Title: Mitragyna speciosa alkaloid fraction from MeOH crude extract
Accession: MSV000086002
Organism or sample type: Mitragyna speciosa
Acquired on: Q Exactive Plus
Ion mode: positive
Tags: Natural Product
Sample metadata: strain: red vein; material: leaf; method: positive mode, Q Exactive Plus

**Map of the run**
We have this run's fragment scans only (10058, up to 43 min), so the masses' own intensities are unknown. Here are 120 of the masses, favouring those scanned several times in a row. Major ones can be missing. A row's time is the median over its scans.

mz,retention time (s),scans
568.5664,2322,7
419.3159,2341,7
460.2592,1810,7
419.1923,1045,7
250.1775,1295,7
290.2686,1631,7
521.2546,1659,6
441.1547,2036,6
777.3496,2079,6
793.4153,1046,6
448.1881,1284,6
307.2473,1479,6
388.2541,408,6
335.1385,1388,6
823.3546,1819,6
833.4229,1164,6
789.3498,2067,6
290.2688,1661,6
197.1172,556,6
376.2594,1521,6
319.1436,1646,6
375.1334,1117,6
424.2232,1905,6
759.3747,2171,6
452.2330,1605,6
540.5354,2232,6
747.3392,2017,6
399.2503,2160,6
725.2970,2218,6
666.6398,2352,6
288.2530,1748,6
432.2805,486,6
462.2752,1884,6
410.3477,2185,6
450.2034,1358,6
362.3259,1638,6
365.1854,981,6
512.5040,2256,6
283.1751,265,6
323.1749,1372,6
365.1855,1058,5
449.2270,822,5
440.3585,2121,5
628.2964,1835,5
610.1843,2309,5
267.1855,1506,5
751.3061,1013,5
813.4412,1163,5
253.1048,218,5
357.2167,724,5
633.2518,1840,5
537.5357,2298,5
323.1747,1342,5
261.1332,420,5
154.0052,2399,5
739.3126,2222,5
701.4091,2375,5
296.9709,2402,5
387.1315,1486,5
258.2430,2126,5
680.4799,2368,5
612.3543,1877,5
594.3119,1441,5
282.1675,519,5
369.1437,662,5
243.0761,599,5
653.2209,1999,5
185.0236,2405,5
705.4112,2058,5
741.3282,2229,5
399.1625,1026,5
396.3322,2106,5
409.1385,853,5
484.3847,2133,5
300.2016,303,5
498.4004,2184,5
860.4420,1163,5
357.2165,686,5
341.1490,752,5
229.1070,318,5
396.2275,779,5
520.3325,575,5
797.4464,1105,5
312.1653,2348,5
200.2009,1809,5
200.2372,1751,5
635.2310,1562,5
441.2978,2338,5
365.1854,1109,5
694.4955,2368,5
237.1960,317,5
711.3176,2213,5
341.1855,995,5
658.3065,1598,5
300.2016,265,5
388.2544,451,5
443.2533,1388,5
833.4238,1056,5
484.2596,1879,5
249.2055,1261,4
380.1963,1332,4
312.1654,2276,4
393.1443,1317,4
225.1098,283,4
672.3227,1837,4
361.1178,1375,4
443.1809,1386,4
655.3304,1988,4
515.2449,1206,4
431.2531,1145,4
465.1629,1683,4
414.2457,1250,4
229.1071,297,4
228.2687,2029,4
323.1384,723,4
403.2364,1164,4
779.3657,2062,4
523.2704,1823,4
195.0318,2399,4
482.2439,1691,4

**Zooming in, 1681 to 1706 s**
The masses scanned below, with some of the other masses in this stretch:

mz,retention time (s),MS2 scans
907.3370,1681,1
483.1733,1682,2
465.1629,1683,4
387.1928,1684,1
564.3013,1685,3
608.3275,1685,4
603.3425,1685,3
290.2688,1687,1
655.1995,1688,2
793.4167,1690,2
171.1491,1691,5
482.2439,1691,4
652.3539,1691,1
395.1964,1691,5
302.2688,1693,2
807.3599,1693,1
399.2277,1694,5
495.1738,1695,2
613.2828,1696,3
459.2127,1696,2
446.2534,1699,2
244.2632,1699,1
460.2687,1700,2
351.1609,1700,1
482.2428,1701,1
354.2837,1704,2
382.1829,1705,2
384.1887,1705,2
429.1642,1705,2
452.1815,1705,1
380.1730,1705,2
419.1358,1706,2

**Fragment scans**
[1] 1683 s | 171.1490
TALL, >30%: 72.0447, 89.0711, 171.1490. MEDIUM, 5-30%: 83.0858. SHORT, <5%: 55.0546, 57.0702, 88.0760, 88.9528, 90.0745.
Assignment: C9H19N2O+; most likely C9H18N2O as [M+H]+. No structure assigned.
Chance of each structure for C9H18N2O [M+H]+:
  3-Cyclohexyl-1,1-dimethylurea, CN(C)C(=O)NC1CCCCC1: 0.14
  something else: 0.86
Assigned peaks:
  m/z 55.0546 C4H7+ (loss of C5H12N2O)
  m/z 72.0447 C3H6NO+ (loss of C6H13N)
  m/z 83.0858 C6H11+ (loss of C3H8N2O)
  m/z 89.0711 C3H9N2O+ (loss of C6H10)
  m/z 171.1490 precursor

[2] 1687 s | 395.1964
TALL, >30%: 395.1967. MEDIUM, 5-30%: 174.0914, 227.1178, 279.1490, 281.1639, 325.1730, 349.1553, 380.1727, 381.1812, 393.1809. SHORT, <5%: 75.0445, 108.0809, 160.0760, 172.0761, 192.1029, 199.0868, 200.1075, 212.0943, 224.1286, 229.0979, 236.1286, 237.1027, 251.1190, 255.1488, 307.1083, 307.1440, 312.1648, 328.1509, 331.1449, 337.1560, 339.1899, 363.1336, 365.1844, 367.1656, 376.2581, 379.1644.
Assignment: C23H27N2O4+; most likely C23H26N2O4 as [M+H]+. No structure assigned.
Assigned peaks:
  m/z 75.0445 C3H7O2+
  m/z 108.0809 C7H10N+
  m/z 160.0760 C10H10NO+
  m/z 172.0761 C11H10NO+
  m/z 174.0914 C11H12NO+
  m/z 192.1029 C11H14NO2+
  m/z 199.0868 C12H11N2O+ (loss of C11H16O3)
  m/z 200.1075 C13H14NO+ (loss of C10H13NO3)
  m/z 212.0943 C13H12N2O+•
  m/z 224.1286 C12H18NO3+ (loss of C11H9NO)
  m/z 227.1178 C14H15N2O+ (loss of C9H12O3)
  m/z 229.0979 C13H13N2O2+ (loss of C10H14O2)
  m/z 236.1286 C13H18NO3+ (loss of C10H9NO)
  m/z 237.1027 C15H13N2O+ (loss of C8H14O3)
  m/z 251.1190 C16H15N2O+ (loss of C7H12O3)
  m/z 255.1488 C16H19N2O+ (loss of C7H8O3)
  m/z 279.1490 C18H19N2O+ (loss of C5H8O3)
  m/z 281.1639 C18H21N2O+ (loss of C5H6O3)
  m/z 307.1083 C18H15N2O3+ (loss of C5H12O)
  m/z 307.1440 C19H19N2O2+ (loss of C4H8O2)
  m/z 331.1449 C21H19N2O2+
  m/z 337.1560 C20H21N2O3+ (loss of C3H6O)
  m/z 349.1553 C21H21N2O3+ (loss of C2H6O)
  m/z 365.1844 C22H25N2O3+ (loss of CH2O)
  m/z 367.1656 C21H23N2O4+ (loss of C2H4)
  m/z 379.1644 C22H23N2O4+ (loss of CH4)
  m/z 380.1727 C22H24N2O4+•
  m/z 381.1812 C22H25N2O4+ (loss of CH2)
  m/z 395.1967 precursor

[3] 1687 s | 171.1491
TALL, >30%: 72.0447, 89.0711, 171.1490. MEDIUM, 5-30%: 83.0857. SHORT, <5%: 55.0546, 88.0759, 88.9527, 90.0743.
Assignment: C9H19N2O+; most likely C9H18N2O as [M+H]+. No structure assigned.
Chance of each structure for C9H18N2O [M+H]+:
  3-Cyclohexyl-1,1-dimethylurea, CN(C)C(=O)NC1CCCCC1: 0.14
  something else: 0.86
Assigned peaks:
  m/z 55.0546 C4H7+ (loss of C5H12N2O)
  m/z 72.0447 C3H6NO+ (loss of C6H13N)
  m/z 83.0857 C6H11+ (loss of C3H8N2O)
  m/z 89.0711 C3H9N2O+ (loss of C6H10)
  m/z 171.1490 precursor

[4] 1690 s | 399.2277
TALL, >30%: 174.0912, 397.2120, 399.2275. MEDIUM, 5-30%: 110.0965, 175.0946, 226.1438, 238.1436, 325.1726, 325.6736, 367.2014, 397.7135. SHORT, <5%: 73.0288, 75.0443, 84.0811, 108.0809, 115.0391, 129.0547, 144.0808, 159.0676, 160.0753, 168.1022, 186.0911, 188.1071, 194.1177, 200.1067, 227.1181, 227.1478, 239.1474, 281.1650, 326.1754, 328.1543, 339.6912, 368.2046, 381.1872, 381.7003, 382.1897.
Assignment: Tentatively Mitragynine, CCC1CN2CCc3c([nH]c4cccc(OC)c34)C2CC1C(=COC)C(=O)OC (C23H30N2O4, [M+H]+). Class: Corynanthean-type alkaloids.
Chance of each structure for C23H30N2O4 [M+H]+:
  Mitragynine, CCC1CN2CCc3c([nH]c4cccc(OC)c34)C2CC1C(=COC)C(=O)OC: 0.51
  something else: 0.49
Assigned peaks:
  m/z 73.0288 C3H5O2+
  m/z 75.0443 C3H7O2+
  m/z 84.0811 C5H10N+
  m/z 108.0809 C7H10N+
  m/z 110.0965 C7H12N+
  m/z 115.0391 C5H7O3+
  m/z 129.0547 C6H9O3+
  m/z 144.0808 C10H10N+
  m/z 160.0753 C10H10NO+
  m/z 168.1022 C9H14NO2+
  m/z 174.0912 C11H12NO+
  m/z 188.1071 C12H14NO+
  m/z 200.1067 C13H14NO+ (loss of C10H17NO3)
  m/z 226.1438 C12H20NO3+ (loss of C11H11NO)
  m/z 227.1181 C14H15N2O+ (loss of C9H16O3)
  m/z 238.1436 C13H20NO3+ (loss of C10H11NO)
  m/z 281.1650 C18H21N2O+ (loss of C5H10O3)
  m/z 326.1754 C20H24NO3+ (loss of C3H7NO)
  m/z 328.1543 C19H22NO4+ (loss of C4H9N)
  m/z 367.2014 C22H27N2O3+ (loss of CH4O)
  m/z 399.2275 precursor

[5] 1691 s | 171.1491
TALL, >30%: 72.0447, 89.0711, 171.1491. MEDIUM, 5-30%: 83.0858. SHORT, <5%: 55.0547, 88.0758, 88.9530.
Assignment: C9H19N2O+; most likely C9H18N2O as [M+H]+. No structure assigned.
Chance of each structure for C9H18N2O [M+H]+:
  3-Cyclohexyl-1,1-dimethylurea, CN(C)C(=O)NC1CCCCC1: 0.14
  something else: 0.86
Assigned peaks:
  m/z 55.0547 C4H7+ (loss of C5H12N2O)
  m/z 72.0447 C3H6NO+ (loss of C6H13N)
  m/z 83.0858 C6H11+ (loss of C3H8N2O)
  m/z 88.0758 C4H10NO+ (loss of C5H9N)
  m/z 89.0711 C3H9N2O+ (loss of C6H10)
  m/z 171.1491 precursor

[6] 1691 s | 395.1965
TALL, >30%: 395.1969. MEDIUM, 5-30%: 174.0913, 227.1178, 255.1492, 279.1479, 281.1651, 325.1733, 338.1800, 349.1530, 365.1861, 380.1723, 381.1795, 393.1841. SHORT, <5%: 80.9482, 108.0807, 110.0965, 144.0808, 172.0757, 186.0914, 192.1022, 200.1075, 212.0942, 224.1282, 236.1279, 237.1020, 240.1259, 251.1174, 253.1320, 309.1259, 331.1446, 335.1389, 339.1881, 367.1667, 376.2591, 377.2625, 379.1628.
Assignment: C23H27N2O4+; most likely C23H26N2O4 as [M+H]+. No structure assigned.
Assigned peaks:
  m/z 108.0807 C7H10N+
  m/z 110.0965 C7H12N+
  m/z 144.0808 C10H10N+
  m/z 172.0757 C11H10NO+
  m/z 174.0913 C11H12NO+
  m/z 186.0914 C12H12NO+
  m/z 192.1022 C11H14NO2+
  m/z 200.1075 C13H14NO+ (loss of C10H13NO3)
  m/z 212.0942 C13H12N2O+•
  m/z 224.1282 C12H18NO3+ (loss of C11H9NO)
  m/z 227.1178 C14H15N2O+ (loss of C9H12O3)
  m/z 236.1279 C13H18NO3+ (loss of C10H9NO)
  m/z 237.1020 C15H13N2O+ (loss of C8H14O3)
  m/z 240.1259 C15H16N2O+•
  m/z 251.1174 C16H15N2O+ (loss of C7H12O3)
  m/z 253.1320 C13H19NO4+•
  m/z 255.1492 C16H19N2O+ (loss of C7H8O3)
  m/z 279.1479 C18H19N2O+ (loss of C5H8O3)
  m/z 281.1651 C18H21N2O+ (loss of C5H6O3)
  m/z 331.1446 C21H19N2O2+
  m/z 335.1389 C20H19N2O3+ (loss of C3H8O)
  m/z 349.1530 C21H21N2O3+ (loss of C2H6O)
  m/z 365.1861 C22H25N2O3+ (loss of CH2O)
  m/z 367.1667 C21H23N2O4+ (loss of C2H4)
  m/z 380.1723 C22H24N2O4+•
  m/z 381.1795 C22H25N2O4+ (loss of CH2)
  m/z 395.1969 precursor

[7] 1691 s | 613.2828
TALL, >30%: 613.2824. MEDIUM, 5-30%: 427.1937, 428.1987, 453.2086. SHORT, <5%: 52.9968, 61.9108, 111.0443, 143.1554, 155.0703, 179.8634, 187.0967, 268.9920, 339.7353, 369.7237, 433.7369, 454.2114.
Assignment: C28H46NaO13+; most likely C28H46O13 as [M+Na]+. No structure assigned. This ion alone may not settle the call.
Assigned peaks:
  m/z 111.0443 C6H7O2+
  m/z 155.0703 C8H11O3+
  m/z 187.0967 C9H15O4+
  m/z 427.1937 C19H32NaO9+ (loss of C9H14O4)
  m/z 453.2086 C21H34NaO9+ (loss of C7H12O4)
  m/z 613.2824 precursor

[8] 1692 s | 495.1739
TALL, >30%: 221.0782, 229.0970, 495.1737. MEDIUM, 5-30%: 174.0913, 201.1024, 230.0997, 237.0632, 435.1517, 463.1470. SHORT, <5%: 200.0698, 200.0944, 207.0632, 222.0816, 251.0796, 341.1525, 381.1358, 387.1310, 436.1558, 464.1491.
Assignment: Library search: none. No formula scored well. Neutral losses: CH4O to 463.1470, C2H4O2 to 435.1517.

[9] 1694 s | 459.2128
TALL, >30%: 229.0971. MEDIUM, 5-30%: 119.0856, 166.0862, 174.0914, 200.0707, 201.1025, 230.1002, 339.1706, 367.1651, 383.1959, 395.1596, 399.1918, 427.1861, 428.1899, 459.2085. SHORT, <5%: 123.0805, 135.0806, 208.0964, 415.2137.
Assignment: C24H31N2O7+; most likely C24H30N2O7 as [M+H]+. No structure assigned. Class: Indoles and derivatives.
Assigned peaks:
  m/z 119.0856 C9H11+
  m/z 135.0806 C9H11O+
  m/z 166.0862 C9H12NO2+
  m/z 174.0914 C11H12NO+
  m/z 200.0707 C12H10NO2+
  m/z 201.1025 C12H13N2O+
  m/z 208.0964 C11H14NO3+
  m/z 229.0971 C13H13N2O2+
  m/z 339.1706 C20H23N2O3+ (loss of C4H8O4)
  m/z 367.1651 C21H23N2O4+ (loss of C3H8O3)
  m/z 383.1959 C22H27N2O4+ (loss of C2H4O3)
  m/z 395.1596 C22H23N2O5+
  m/z 399.1918 C22H27N2O5+ (loss of C2H4O2)
  m/z 427.1861 C23H27N2O6+ (loss of CH4O)
  m/z 459.2085 precursor

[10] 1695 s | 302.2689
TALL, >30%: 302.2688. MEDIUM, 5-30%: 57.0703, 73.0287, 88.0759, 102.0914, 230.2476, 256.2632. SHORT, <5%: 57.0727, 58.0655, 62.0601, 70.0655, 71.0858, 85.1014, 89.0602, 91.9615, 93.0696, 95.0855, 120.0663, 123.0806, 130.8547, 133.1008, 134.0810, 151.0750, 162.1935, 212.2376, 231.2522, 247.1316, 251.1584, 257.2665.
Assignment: C17H36NO3+; most likely C17H35NO3 as [M+H]+. No structure assigned.
Assigned peaks:
  m/z 57.0703 C4H9+
  m/z 58.0655 C3H8N+
  m/z 62.0601 C2H8NO+
  m/z 70.0655 C4H8N+
  m/z 71.0858 C5H11+
  m/z 73.0287 C3H5O2+
  m/z 85.1014 C6H13+
  m/z 88.0759 C4H10NO+
  m/z 95.0855 C7H11+
  m/z 102.0914 C5H12NO+
  m/z 120.0663 C4H10NO3+ (loss of C13H26)
  m/z 123.0806 C8H11O+
  m/z 133.1008 C10H13+
  m/z 134.0810 C5H12NO3+ (loss of C12H24)
  m/z 212.2376 C14H30N+ (loss of C3H6O3)
  m/z 230.2476 C14H32NO+ (loss of C3H4O2)
  m/z 256.2632 C16H34NO+ (loss of CH2O2)
  m/z 302.2688 precursor

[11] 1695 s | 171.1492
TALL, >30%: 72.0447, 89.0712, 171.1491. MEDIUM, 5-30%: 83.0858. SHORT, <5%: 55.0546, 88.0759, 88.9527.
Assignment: C9H19N2O+; most likely C9H18N2O as [M+H]+. No structure assigned.
Chance of each structure for C9H18N2O [M+H]+:
  3-Cyclohexyl-1,1-dimethylurea, CN(C)C(=O)NC1CCCCC1: 0.14
  something else: 0.86
Assigned peaks:
  m/z 55.0546 C4H7+ (loss of C5H12N2O)
  m/z 72.0447 C3H6NO+ (loss of C6H13N)
  m/z 83.0858 C6H11+ (loss of C3H8N2O)
  m/z 89.0712 C3H9N2O+ (loss of C6H10)
  m/z 171.1491 precursor

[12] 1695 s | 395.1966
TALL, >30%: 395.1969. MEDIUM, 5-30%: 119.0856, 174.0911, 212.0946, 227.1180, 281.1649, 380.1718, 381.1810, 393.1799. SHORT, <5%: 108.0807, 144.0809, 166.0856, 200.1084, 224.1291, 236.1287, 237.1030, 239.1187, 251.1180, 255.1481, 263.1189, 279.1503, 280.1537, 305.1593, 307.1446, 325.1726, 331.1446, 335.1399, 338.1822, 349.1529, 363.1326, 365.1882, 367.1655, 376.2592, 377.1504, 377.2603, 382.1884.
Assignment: C23H27N2O4+; most likely C23H26N2O4 as [M+H]+. No structure assigned.
Assigned peaks:
  m/z 108.0807 C7H10N+
  m/z 119.0856 C9H11+
  m/z 144.0809 C10H10N+
  m/z 166.0856 C9H12NO2+
  m/z 174.0911 C11H12NO+
  m/z 212.0946 C13H12N2O+•
  m/z 224.1291 C12H18NO3+ (loss of C11H9NO)
  m/z 227.1180 C14H15N2O+ (loss of C9H12O3)
  m/z 236.1287 C13H18NO3+ (loss of C10H9NO)
  m/z 237.1030 C15H13N2O+ (loss of C8H14O3)
  m/z 239.1187 C15H15N2O+ (loss of C8H12O3)
  m/z 251.1180 C16H15N2O+ (loss of C7H12O3)
  m/z 255.1481 C16H19N2O+ (loss of C7H8O3)
  m/z 263.1189 C17H15N2O+ (loss of C6H12O3)
  m/z 279.1503 C18H19N2O+ (loss of C5H8O3)
  m/z 281.1649 C18H21N2O+ (loss of C5H6O3)
  m/z 307.1446 C19H19N2O2+ (loss of C4H8O2)
  m/z 331.1446 C21H19N2O2+
  m/z 335.1399 C20H19N2O3+ (loss of C3H8O)
  m/z 349.1529 C21H21N2O3+ (loss of C2H6O)
  m/z 365.1882 C22H25N2O3+ (loss of CH2O)
  m/z 367.1655 C21H23N2O4+ (loss of C2H4)
  m/z 380.1718 C22H24N2O4+•
  m/z 381.1810 C22H25N2O4+ (loss of CH2)
  m/z 382.1884 C22H26N2O4+•
  m/z 395.1969 precursor

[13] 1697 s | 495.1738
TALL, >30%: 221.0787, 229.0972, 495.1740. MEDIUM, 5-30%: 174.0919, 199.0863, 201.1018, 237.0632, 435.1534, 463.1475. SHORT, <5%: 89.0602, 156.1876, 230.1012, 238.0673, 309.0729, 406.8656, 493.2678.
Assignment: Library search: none. Formula candidates: C24H28N2NaO8+, score 0.16. Neutral losses: CH4O to 463.1475, C2H4O2 to 435.1534. Fragments with one fitting formula: 89.0602 C4H9O2+.

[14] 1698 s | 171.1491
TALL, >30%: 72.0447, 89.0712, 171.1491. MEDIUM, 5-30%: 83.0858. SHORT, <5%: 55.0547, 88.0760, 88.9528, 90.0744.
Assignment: C9H19N2O+; most likely C9H18N2O as [M+H]+. No structure assigned.
Chance of each structure for C9H18N2O [M+H]+:
  3-Cyclohexyl-1,1-dimethylurea, CN(C)C(=O)NC1CCCCC1: 0.14
  something else: 0.86
Assigned peaks:
  m/z 55.0547 C4H7+ (loss of C5H12N2O)
  m/z 72.0447 C3H6NO+ (loss of C6H13N)
  m/z 83.0858 C6H11+ (loss of C3H8N2O)
  m/z 89.0712 C3H9N2O+ (loss of C6H10)
  m/z 171.1491 precursor

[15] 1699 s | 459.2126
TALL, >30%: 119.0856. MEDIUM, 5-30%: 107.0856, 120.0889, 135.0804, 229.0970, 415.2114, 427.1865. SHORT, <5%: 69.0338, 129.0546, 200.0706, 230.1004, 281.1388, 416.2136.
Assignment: C24H31N2O7+; most likely C24H30N2O7 as [M+H]+. No structure assigned. A better scan would help confirm this.
Assigned peaks:
  m/z 107.0856 C8H11+
  m/z 119.0856 C9H11+
  m/z 135.0804 C9H11O+
  m/z 200.0706 C12H10NO2+
  m/z 229.0970 C13H13N2O2+
  m/z 427.1865 C23H27N2O6+ (loss of CH4O)

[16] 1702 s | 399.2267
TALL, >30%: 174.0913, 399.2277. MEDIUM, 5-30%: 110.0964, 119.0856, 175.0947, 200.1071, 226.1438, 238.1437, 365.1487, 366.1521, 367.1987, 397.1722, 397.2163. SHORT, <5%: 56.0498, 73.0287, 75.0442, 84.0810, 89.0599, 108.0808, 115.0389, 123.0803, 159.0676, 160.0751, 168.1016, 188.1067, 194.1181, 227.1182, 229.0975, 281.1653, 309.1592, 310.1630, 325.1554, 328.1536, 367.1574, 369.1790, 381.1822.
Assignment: Tentative: Mitragynine (C23H30N2O4, [M+H]+), O=C(OC)C(=COC)C1CC2c3[nH]c4cccc(OC)c4c3CCN2CC1CC, or a close isomer. Belongs to Alkaloids and derivatives / Corynanthean-type alkaloids.
Assigned peaks:
  m/z 110.0964 C7H12N+
  m/z 160.0751 C10H10NO+
  m/z 168.1016 C9H14NO2+
  m/z 174.0913 C11H12NO+
  m/z 194.1181 C11H16NO2+
  m/z 200.1071 C13H14NO+ (loss of C10H17NO3)
  m/z 226.1438 C12H20NO3+ (loss of C11H11NO)
  m/z 238.1437 C13H20NO3+ (loss of C10H11NO)
  m/z 328.1536 C19H22NO4+ (loss of C4H9N)
  m/z 399.2277 precursor

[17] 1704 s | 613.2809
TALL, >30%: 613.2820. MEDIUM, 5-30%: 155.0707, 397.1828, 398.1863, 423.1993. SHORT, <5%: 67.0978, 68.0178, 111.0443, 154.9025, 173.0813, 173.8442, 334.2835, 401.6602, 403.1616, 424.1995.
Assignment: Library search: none. No formula scored well. Fragments with one fitting formula: 155.0707 C8H11O3+, 111.0443 C6H7O2+.

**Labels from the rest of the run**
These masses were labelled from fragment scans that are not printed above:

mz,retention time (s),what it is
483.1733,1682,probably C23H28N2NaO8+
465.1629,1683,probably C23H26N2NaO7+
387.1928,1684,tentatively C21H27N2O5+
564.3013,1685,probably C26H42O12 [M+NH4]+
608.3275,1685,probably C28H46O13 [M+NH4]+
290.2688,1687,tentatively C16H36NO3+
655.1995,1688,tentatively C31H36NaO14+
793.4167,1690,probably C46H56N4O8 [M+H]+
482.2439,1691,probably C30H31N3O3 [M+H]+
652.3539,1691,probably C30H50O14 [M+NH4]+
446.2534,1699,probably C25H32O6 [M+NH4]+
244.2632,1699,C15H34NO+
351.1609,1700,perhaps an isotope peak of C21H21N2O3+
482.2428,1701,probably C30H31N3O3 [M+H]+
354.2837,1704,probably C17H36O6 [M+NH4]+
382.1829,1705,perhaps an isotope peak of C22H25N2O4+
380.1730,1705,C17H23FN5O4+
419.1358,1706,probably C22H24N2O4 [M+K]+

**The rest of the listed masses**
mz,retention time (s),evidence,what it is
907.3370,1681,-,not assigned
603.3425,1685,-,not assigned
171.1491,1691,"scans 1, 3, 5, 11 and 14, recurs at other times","probably C9H18N2O [M+H]+ (perhaps background, or a peak's tail)"
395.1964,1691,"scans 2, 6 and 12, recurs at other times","probably C23H26N2O4 [M+H]+ (perhaps background, or a peak's tail)"
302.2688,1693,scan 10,probably C17H35NO3 [M+H]+
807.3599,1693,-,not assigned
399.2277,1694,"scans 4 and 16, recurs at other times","tentatively Mitragynine, C23H30N2O4 [M+H]+ (perhaps background, or a peak's tail)"
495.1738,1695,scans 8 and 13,not assigned
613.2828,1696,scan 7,probably C28H46O13 [M+Na]+
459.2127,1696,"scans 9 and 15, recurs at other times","probably C24H30N2O7 [M+H]+ (perhaps background, or a peak's tail)"
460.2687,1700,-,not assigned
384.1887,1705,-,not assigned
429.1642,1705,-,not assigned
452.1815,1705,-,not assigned